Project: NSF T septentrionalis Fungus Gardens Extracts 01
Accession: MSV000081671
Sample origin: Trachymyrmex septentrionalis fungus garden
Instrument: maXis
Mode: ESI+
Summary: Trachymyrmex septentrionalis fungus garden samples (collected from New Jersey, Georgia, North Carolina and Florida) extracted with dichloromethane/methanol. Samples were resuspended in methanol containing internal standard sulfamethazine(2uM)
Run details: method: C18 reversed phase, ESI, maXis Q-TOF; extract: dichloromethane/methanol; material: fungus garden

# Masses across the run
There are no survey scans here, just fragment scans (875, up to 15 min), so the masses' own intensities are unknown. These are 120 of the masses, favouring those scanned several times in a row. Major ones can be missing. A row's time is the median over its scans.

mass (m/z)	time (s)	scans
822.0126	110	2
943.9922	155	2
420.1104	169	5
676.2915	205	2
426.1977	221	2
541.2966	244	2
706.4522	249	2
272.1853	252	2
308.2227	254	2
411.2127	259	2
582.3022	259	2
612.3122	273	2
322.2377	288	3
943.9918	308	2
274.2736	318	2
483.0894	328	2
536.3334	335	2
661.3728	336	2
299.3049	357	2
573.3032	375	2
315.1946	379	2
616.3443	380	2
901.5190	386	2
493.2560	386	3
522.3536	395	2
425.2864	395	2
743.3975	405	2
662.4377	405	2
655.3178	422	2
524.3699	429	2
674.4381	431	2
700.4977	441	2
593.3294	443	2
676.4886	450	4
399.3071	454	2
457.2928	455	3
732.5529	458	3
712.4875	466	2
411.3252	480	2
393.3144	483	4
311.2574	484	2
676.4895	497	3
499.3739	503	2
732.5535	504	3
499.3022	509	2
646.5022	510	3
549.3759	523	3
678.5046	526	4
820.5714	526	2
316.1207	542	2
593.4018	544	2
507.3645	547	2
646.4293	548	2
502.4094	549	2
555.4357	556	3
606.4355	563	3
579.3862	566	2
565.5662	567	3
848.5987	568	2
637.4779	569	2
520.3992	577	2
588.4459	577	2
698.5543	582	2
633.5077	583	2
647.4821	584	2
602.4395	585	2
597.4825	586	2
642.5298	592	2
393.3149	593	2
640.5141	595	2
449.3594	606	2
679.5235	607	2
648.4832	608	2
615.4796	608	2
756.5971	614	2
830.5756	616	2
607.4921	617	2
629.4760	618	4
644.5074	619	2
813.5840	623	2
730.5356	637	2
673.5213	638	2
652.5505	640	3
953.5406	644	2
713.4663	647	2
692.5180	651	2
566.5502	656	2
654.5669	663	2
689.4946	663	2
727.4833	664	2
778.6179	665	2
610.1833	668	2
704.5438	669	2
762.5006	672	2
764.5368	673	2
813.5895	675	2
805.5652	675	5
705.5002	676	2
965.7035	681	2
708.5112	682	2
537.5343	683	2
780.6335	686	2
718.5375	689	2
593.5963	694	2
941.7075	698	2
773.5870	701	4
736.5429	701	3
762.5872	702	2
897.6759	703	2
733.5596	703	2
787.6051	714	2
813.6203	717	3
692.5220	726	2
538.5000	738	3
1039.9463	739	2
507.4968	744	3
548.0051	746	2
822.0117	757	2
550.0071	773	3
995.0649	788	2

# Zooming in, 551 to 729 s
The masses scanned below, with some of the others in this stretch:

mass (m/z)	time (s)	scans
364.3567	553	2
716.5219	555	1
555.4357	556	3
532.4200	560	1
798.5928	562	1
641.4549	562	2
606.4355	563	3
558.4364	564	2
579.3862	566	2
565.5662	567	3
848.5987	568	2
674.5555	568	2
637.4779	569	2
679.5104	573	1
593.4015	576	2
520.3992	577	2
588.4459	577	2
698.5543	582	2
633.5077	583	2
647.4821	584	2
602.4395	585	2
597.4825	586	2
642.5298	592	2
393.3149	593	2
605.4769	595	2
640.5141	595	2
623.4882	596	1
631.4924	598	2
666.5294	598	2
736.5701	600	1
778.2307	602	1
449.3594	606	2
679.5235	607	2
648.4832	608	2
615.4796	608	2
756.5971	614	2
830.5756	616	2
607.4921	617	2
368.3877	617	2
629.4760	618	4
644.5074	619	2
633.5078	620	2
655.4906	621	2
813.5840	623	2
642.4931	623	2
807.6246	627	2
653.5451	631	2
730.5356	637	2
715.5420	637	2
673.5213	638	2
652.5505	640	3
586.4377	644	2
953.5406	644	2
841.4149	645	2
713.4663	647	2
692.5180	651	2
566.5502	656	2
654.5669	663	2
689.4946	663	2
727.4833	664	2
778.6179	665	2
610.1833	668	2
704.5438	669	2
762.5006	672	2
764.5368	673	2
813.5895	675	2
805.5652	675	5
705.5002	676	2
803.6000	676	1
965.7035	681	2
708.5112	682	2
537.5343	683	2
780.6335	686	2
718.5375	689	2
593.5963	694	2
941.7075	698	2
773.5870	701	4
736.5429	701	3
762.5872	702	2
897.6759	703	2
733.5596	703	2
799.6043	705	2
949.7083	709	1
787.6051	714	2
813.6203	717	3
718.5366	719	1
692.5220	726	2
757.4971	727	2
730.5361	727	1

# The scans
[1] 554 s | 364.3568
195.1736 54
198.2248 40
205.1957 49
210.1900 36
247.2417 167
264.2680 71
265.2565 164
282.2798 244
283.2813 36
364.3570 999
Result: Ion formula probably C24H46NO+. Confidence 0.89.
Peak formulas, by exact mass:
195.1736: C13H23O+
205.1957: C15H25+
247.2417: C18H31+
264.2680: C18H34N+
282.2798: C18H36NO+ (C6H10 lost)
364.3570: C24H46NO+ (precursor)

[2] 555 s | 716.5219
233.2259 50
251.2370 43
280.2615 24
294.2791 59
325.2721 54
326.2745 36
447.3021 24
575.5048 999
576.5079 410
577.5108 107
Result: Fragments are those of a phosphatidylethanolamine. Mass fits PE 34:2, C39H74NO8P, as [M+H]+. Only the total of carbons and double bonds is known.
Peak formulas, by exact mass:
233.2259: C17H29+
251.2370: C17H31O+
294.2791: C19H36NO+
325.2721: C20H37O3+
575.5048: C37H67O4+

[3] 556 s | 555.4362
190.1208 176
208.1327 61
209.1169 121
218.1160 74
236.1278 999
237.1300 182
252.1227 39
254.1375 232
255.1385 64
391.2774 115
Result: Ion formula probably C31H59N2O6+. Another ion of the same compound would help confirm this. Confidence 0.87.
Peak formulas, by exact mass:
208.1327: C12H18NO2+
209.1169: C12H17O3+
236.1278: C13H18NO3+
254.1375: C13H20NO4+

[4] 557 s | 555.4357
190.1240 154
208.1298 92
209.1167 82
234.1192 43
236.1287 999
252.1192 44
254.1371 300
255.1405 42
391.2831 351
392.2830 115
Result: Ion formula probably C31H59N2O6+. Another ion of the same compound would help confirm this. Confidence 0.87.
Peak formulas, by exact mass:
209.1167: C12H17O3+
236.1287: C13H18NO3+

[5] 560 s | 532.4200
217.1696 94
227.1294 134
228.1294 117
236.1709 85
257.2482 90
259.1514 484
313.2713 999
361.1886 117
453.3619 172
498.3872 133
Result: Ion formula probably C29H58NO7+.

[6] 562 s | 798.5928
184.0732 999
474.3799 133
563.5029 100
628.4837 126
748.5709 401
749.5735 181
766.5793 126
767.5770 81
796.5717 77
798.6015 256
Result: Ion formula probably C45H83NO8P+. What was isolated is the M+2 isotope of that ion. Confidence 0.54.

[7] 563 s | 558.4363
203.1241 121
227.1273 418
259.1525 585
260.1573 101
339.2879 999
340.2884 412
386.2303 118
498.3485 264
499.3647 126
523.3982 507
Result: Losses from the precursor: H2O + NH3 to 523.3982, C3H9N to 499.3647. Formula: undetermined. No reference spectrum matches.

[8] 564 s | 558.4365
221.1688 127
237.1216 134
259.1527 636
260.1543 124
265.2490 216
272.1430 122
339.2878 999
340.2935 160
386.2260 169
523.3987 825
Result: Ion formula probably C31H60NO7+. Confidence 0.69.
Peak formulas, by exact mass:
259.1527: C13H23O5+
339.2878: C21H39O3+
523.3987: C31H55O6+ (H2O + NH3 lost)

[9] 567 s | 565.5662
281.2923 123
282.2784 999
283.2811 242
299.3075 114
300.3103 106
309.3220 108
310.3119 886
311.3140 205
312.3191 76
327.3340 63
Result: Composition C36H73N2O2+; not identified further. A better scan would help confirm this.

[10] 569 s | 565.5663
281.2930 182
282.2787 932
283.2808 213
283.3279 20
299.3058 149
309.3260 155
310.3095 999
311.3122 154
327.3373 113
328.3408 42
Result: Likely N-[2-(hexadecanoylamino)ethyl]octadecanamide, CCCCCCCCCCCCCCCCCC(=O)NCCNC(=O)CCCCCCCCCCCCCCC or a close isomer (C36H72N2O2, [M+H]+). Confidence 0.73. Likely class: Fatty Acyls.
Peak formulas, by exact mass:
282.2787: C18H36NO+
299.3058: C18H39N2O+
309.3260: C20H41N2+
310.3095: C20H40NO+
327.3373: C20H43N2O+

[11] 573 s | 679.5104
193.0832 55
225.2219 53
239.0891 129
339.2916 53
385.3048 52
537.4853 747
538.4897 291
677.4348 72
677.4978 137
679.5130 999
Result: Ion formula probably C36H73NO8P+. What was isolated is the M+1 isotope of that ion. Confidence 0.61.

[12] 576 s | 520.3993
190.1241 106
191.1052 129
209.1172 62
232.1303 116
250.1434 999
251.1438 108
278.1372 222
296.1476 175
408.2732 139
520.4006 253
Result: Ion formula probably C31H54NO5+. A better scan would help confirm this. Confidence 0.77.
Peak formulas, by exact mass:
209.1172: C12H17O3+
250.1434: C14H20NO3+
278.1372: C15H20NO4+
296.1476: C15H22NO5+
408.2732: C23H38NO5+
520.4006: C31H54NO5+ (precursor)

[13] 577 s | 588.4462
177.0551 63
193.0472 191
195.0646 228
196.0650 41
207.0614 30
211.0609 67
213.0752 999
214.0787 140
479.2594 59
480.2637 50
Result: Ion formula probably C32H62NO8+. Another ion of the same compound would help confirm this. Confidence 0.78.
Peak formulas, by exact mass:
177.0551: C10H9O3+
195.0646: C10H11O4+
211.0609: C10H11O5+
213.0752: C10H13O5+

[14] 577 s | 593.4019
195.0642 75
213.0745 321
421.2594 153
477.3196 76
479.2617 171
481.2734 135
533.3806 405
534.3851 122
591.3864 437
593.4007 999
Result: Ion formula probably C32H58NaO8+. A better scan would help confirm this.

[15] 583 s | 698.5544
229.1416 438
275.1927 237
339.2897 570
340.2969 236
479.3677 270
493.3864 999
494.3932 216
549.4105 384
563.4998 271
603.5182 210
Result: Composition C40H76NO8+; not identified further. A better scan would help confirm this.

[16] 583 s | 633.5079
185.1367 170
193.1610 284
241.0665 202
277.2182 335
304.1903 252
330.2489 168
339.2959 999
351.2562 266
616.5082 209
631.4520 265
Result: Composition C39H69O6+; not identified further. A better scan would help confirm this. Some main peaks are unassigned, so the spectrum may be mixed.

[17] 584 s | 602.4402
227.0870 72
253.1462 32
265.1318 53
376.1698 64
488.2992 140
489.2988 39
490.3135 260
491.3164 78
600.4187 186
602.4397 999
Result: Ion formula probably C34H61NNaO6+. A better scan would help confirm this. Confidence 0.80.
Peak formulas, by exact mass:
253.1462: C17H19NO+•
265.1318: C14H19NO4+•
488.2992: C26H43NNaO6+
490.3135: C26H45NNaO6+
602.4397: C34H61NNaO6+ (precursor)

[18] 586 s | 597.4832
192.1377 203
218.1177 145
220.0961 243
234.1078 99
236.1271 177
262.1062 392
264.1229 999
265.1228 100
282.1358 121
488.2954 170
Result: Ion formula probably C34H65N2O6+. Another ion of the same compound would help confirm this. Confidence 0.72.
Peak formulas, by exact mass:
192.1377: C12H18NO+
218.1177: C13H16NO2+
220.0961: C12H14NO3+
236.1271: C13H18NO3+
262.1062: C14H16NO4+
264.1229: C14H18NO4+
265.1228: C18H17O2+

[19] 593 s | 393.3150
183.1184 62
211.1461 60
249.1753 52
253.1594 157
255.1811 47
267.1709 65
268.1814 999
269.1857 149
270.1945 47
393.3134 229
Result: C28H41O+; most likely C28H40O as [M+H]+. No structure assigned. A better scan would help confirm this. Confidence 0.79.
Structure candidates for C28H40O [M+H]+, most likely first:
0.22 Ergosta-4,6,8(14),22-tetraen-3-one, CC(C)C(C)C=CC(C)C1CCC2=C3C=CC4=CC(=O)CCC4(C)C3CCC21C
0.05 C=C(C=CC(C)C1CCC2C3=CC=C4CCCCC4(C)C3CCC21C)C(C)C=O
0.03 CC(C)C(C)C=CC(C)C1C=CC2C3=C(CCC21C)C1(C)CCC(=O)CC1=CC3 (in silico)
0.70 none of these
Peak formulas, by exact mass:
253.1594: C18H21O+
268.1814: C19H24O+•
393.3134: C28H41O+ (precursor)

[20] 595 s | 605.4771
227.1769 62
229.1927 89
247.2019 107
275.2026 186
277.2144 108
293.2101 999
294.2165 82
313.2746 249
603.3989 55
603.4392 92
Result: Ion formula probably C37H65O6+. A better scan would help confirm this. Confidence 0.86.
Peak formulas, by exact mass:
293.2101: C18H29O3+
313.2746: C19H37O3+

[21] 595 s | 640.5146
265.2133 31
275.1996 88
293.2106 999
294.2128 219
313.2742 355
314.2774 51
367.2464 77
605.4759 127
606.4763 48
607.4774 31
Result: C37H70NO7+; most likely C37H66O7 as [M+NH4]+. No structure assigned. Confidence 0.90.
Peak formulas, by exact mass:
275.1996: C18H27O2+
293.2106: C18H29O3+
313.2742: C19H37O3+
367.2464: C21H35O5+
605.4759: C37H65O6+ (H2O + NH3 lost)

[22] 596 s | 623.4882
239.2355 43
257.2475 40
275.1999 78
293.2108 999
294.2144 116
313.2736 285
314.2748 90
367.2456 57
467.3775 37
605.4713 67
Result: Comes out with scan 21, and together they fit one molecule, C37H66O7, as [M+NH4]+ there and [M+H]+ here. The ion is then C37H67O7+.
Peak formulas, by exact mass:
275.1999: C18H27O2+
293.2108: C18H29O3+
313.2736: C19H37O3+

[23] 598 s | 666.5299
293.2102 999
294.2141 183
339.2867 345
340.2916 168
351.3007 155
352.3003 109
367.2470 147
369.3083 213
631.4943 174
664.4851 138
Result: C39H72NO7+; most likely C39H68O7 as [M+NH4]+. No structure assigned. A better scan would help confirm this. Confidence 0.79.
Structure candidates for C39H68O7 [M+NH4]+, most likely first:
0.25 Uvaricin, CCCCCCCCCCC(OC(C)=O)C1CCC(C2CCC(C(O)CCCCCCCCCCCCC3=CC(C)OC3=O)O2)O1
0.75 none of these
Peak formulas, by exact mass:
293.2102: C18H29O3+
352.3003: C25H38N+
367.2470: C21H35O5+
631.4943: C39H67O6+ (H2O + NH3 lost)

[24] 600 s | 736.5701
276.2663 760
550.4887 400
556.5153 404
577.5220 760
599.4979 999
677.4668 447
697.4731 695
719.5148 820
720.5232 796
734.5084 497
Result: Ion formula probably C43H78NO8+. A better scan would help confirm this.

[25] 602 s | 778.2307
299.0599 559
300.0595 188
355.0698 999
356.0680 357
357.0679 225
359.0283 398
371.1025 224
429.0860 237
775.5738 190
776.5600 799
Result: Reads as siloxane background ion. Confidence 0.95.

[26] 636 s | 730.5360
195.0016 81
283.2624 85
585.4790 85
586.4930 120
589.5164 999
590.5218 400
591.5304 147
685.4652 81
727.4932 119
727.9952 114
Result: Lipid: PE 35:2 (C40H76NO8P, [M+H]+). Only the total of carbons and double bonds is known.
Peak formulas, by exact mass:
283.2624: C18H35O2+
586.4930: C34H69NO4P+
589.5164: C38H69O4+

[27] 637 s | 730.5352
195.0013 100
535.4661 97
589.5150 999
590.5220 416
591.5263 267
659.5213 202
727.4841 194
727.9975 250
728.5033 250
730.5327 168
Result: Lipid: PE 35:2 (C40H76NO8P, [M+H]+).

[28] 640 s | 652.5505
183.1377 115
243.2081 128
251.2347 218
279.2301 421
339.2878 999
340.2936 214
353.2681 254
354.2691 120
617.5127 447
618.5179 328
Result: Ion formula probably C39H74NO6+.
Peak formulas, by exact mass:
183.1377: C11H19O2+
339.2878: C21H39O3+
353.2681: C21H37O4+
617.5127: C39H69O5+ (H2O + NH3 lost)

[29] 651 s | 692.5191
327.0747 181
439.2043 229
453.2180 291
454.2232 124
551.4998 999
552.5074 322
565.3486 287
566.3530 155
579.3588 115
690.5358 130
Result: Lipid: PE 32:0 (C37H74NO8P, [M+H]+).

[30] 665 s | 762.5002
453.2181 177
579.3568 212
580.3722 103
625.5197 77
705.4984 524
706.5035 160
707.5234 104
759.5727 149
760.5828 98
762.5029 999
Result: Ion formula probably C41H74NNaO8P+. A better scan would help confirm this.

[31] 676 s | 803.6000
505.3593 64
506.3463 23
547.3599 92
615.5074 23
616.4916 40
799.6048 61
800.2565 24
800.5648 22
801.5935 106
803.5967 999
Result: Ion formula probably C46H84NaO9+. Another ion of the same compound would help confirm this.

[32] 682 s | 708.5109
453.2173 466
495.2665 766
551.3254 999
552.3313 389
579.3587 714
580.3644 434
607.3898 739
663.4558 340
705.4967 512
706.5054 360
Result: Tentative formulas, best first: C44H71NO4P+ 0.10. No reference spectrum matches.

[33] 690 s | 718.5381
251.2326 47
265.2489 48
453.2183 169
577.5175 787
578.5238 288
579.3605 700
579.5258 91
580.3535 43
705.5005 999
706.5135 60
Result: phosphatidylethanolamine; PE 34:1; C39H76NO8P; [M+H]+. Sum composition; the individual chains are not resolved.
Peak formulas, by exact mass:
577.5175: C37H69O4+

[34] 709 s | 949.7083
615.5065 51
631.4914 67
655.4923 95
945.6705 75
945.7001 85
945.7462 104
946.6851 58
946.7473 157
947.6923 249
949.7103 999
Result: Ion formula probably C57H98NaO9+.

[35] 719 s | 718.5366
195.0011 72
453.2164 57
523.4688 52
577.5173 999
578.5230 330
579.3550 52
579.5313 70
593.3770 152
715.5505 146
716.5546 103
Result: PE 34:1, C39H76NO8P, [M+H]+; phosphatidylethanolamine by its class-specific fragments. Sum composition; the individual chains are not resolved.
Peak formulas, by exact mass:
577.5173: C37H69O4+
579.5313: C37H71O4+

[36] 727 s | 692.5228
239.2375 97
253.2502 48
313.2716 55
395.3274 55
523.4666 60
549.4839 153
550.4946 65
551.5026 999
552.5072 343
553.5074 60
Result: Fragments are those of a phosphatidylethanolamine. Mass fits PE 32:0, C37H74NO8P, as [M+H]+. Sum composition; the individual chains are not resolved.
Peak formulas, by exact mass:
239.2375: C16H31O+
395.3274: C21H48O4P+
550.4946: C31H69NO4P+
551.5026: C35H67O4+

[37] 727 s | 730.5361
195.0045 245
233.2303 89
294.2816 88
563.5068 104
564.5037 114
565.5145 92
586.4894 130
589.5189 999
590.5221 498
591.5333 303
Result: [M+H]+ of PE 35:2, C40H76NO8P (rule-based lipid annotation). Sum composition; the individual chains are not resolved.
Peak formulas, by exact mass:
195.0045: C5H8O6P+
563.5068: C39H65NO+•
589.5189: C38H69O4+
591.5333: C38H71O4+

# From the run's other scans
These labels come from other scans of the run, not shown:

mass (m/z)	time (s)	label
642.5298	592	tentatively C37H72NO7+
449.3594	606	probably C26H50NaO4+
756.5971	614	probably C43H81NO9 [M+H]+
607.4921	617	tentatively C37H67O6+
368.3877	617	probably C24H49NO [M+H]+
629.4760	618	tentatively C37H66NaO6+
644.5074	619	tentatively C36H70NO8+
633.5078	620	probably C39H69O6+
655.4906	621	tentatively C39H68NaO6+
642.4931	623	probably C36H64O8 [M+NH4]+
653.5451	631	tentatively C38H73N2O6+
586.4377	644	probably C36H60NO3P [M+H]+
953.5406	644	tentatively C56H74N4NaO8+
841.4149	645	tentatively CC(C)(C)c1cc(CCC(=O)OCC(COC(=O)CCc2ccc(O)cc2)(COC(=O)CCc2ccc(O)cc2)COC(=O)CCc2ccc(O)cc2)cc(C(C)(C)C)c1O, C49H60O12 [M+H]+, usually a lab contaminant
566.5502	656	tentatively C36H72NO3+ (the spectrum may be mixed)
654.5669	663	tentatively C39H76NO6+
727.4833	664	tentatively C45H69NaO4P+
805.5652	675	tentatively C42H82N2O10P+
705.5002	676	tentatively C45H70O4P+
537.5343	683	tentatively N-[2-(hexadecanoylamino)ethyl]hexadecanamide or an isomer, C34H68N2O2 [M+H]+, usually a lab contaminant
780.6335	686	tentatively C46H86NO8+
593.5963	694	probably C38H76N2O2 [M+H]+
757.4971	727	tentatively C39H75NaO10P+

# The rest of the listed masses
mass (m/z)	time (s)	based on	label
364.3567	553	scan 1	tentatively C24H46NO+
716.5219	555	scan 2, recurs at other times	PE 34:2, C39H74NO8P [M+H]+ (perhaps background, or a peak's tail)
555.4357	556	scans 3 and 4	tentatively C31H59N2O6+
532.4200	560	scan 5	tentatively C29H58NO7+
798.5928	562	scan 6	perhaps an isotope peak of C45H83NO8P+
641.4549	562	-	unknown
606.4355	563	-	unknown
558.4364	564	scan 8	tentatively C31H60NO7+
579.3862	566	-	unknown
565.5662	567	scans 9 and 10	likely N-[2-(hexadecanoylamino)ethyl]octadecanamide or an isomer, C36H72N2O2 [M+H]+, usually a lab contaminant
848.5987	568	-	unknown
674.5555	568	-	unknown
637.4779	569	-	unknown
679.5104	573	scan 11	perhaps an isotope peak of C36H73NO8P+
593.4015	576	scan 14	tentatively C32H58NaO8+
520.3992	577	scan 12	tentatively C31H54NO5+
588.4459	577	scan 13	tentatively C32H62NO8+
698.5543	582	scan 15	probably C40H76NO8+
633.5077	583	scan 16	probably C39H69O6+ (the spectrum may be mixed)
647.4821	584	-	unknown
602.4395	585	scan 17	tentatively C34H61NNaO6+
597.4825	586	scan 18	tentatively C34H65N2O6+
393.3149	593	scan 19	probably C28H40O [M+H]+
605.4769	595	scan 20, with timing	probably [M+H-H2O]+ of the molecule that gives 640.5141 (C37H66O7)
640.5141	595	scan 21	probably C37H66O7 [M+NH4]+
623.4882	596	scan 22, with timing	probably [M+H]+ of the molecule that gives 640.5141 (C37H66O7)
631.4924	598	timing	probably [M+H-H2O]+ of the molecule that gives 666.5294 (C39H68O7)
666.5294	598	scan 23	probably C39H68O7 [M+NH4]+
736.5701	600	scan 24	tentatively C43H78NO8+
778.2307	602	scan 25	probably a siloxane background ion
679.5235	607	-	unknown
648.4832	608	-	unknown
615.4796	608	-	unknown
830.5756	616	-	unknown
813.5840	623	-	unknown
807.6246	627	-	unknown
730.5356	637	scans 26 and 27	PE 35:2, C40H76NO8P [M+H]+
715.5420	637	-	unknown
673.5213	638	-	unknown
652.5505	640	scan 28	tentatively C39H74NO6+
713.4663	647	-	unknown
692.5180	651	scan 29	PE 32:0, C37H74NO8P [M+H]+
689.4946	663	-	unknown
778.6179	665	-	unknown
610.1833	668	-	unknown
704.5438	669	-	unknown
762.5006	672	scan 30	tentatively C41H74NNaO8P+
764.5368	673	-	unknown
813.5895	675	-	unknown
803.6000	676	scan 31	tentatively C46H84NaO9+
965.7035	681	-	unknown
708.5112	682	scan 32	unknown
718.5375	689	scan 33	PE 34:1, C39H76NO8P [M+H]+
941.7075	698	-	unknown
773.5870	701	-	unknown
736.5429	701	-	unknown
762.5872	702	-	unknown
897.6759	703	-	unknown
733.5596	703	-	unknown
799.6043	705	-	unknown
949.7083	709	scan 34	tentatively C57H98NaO9+
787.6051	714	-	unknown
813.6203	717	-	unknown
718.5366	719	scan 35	PE 34:1, C39H76NO8P [M+H]+
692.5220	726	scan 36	PE 32:0, C37H74NO8P [M+H]+
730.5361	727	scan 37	PE 35:2, C40H76NO8P [M+H]+

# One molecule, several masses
- At 595 s, 3 masses probably come from one molecule, C37H66O7: 640.5141 [M+NH4]+, 623.4882 [M+H]+ and 605.4769 [M+H-H2O]+.
- At 598 s, 2 masses probably come from one molecule, C39H68O7: 666.5294 [M+NH4]+ and 631.4924 [M+H-H2O]+.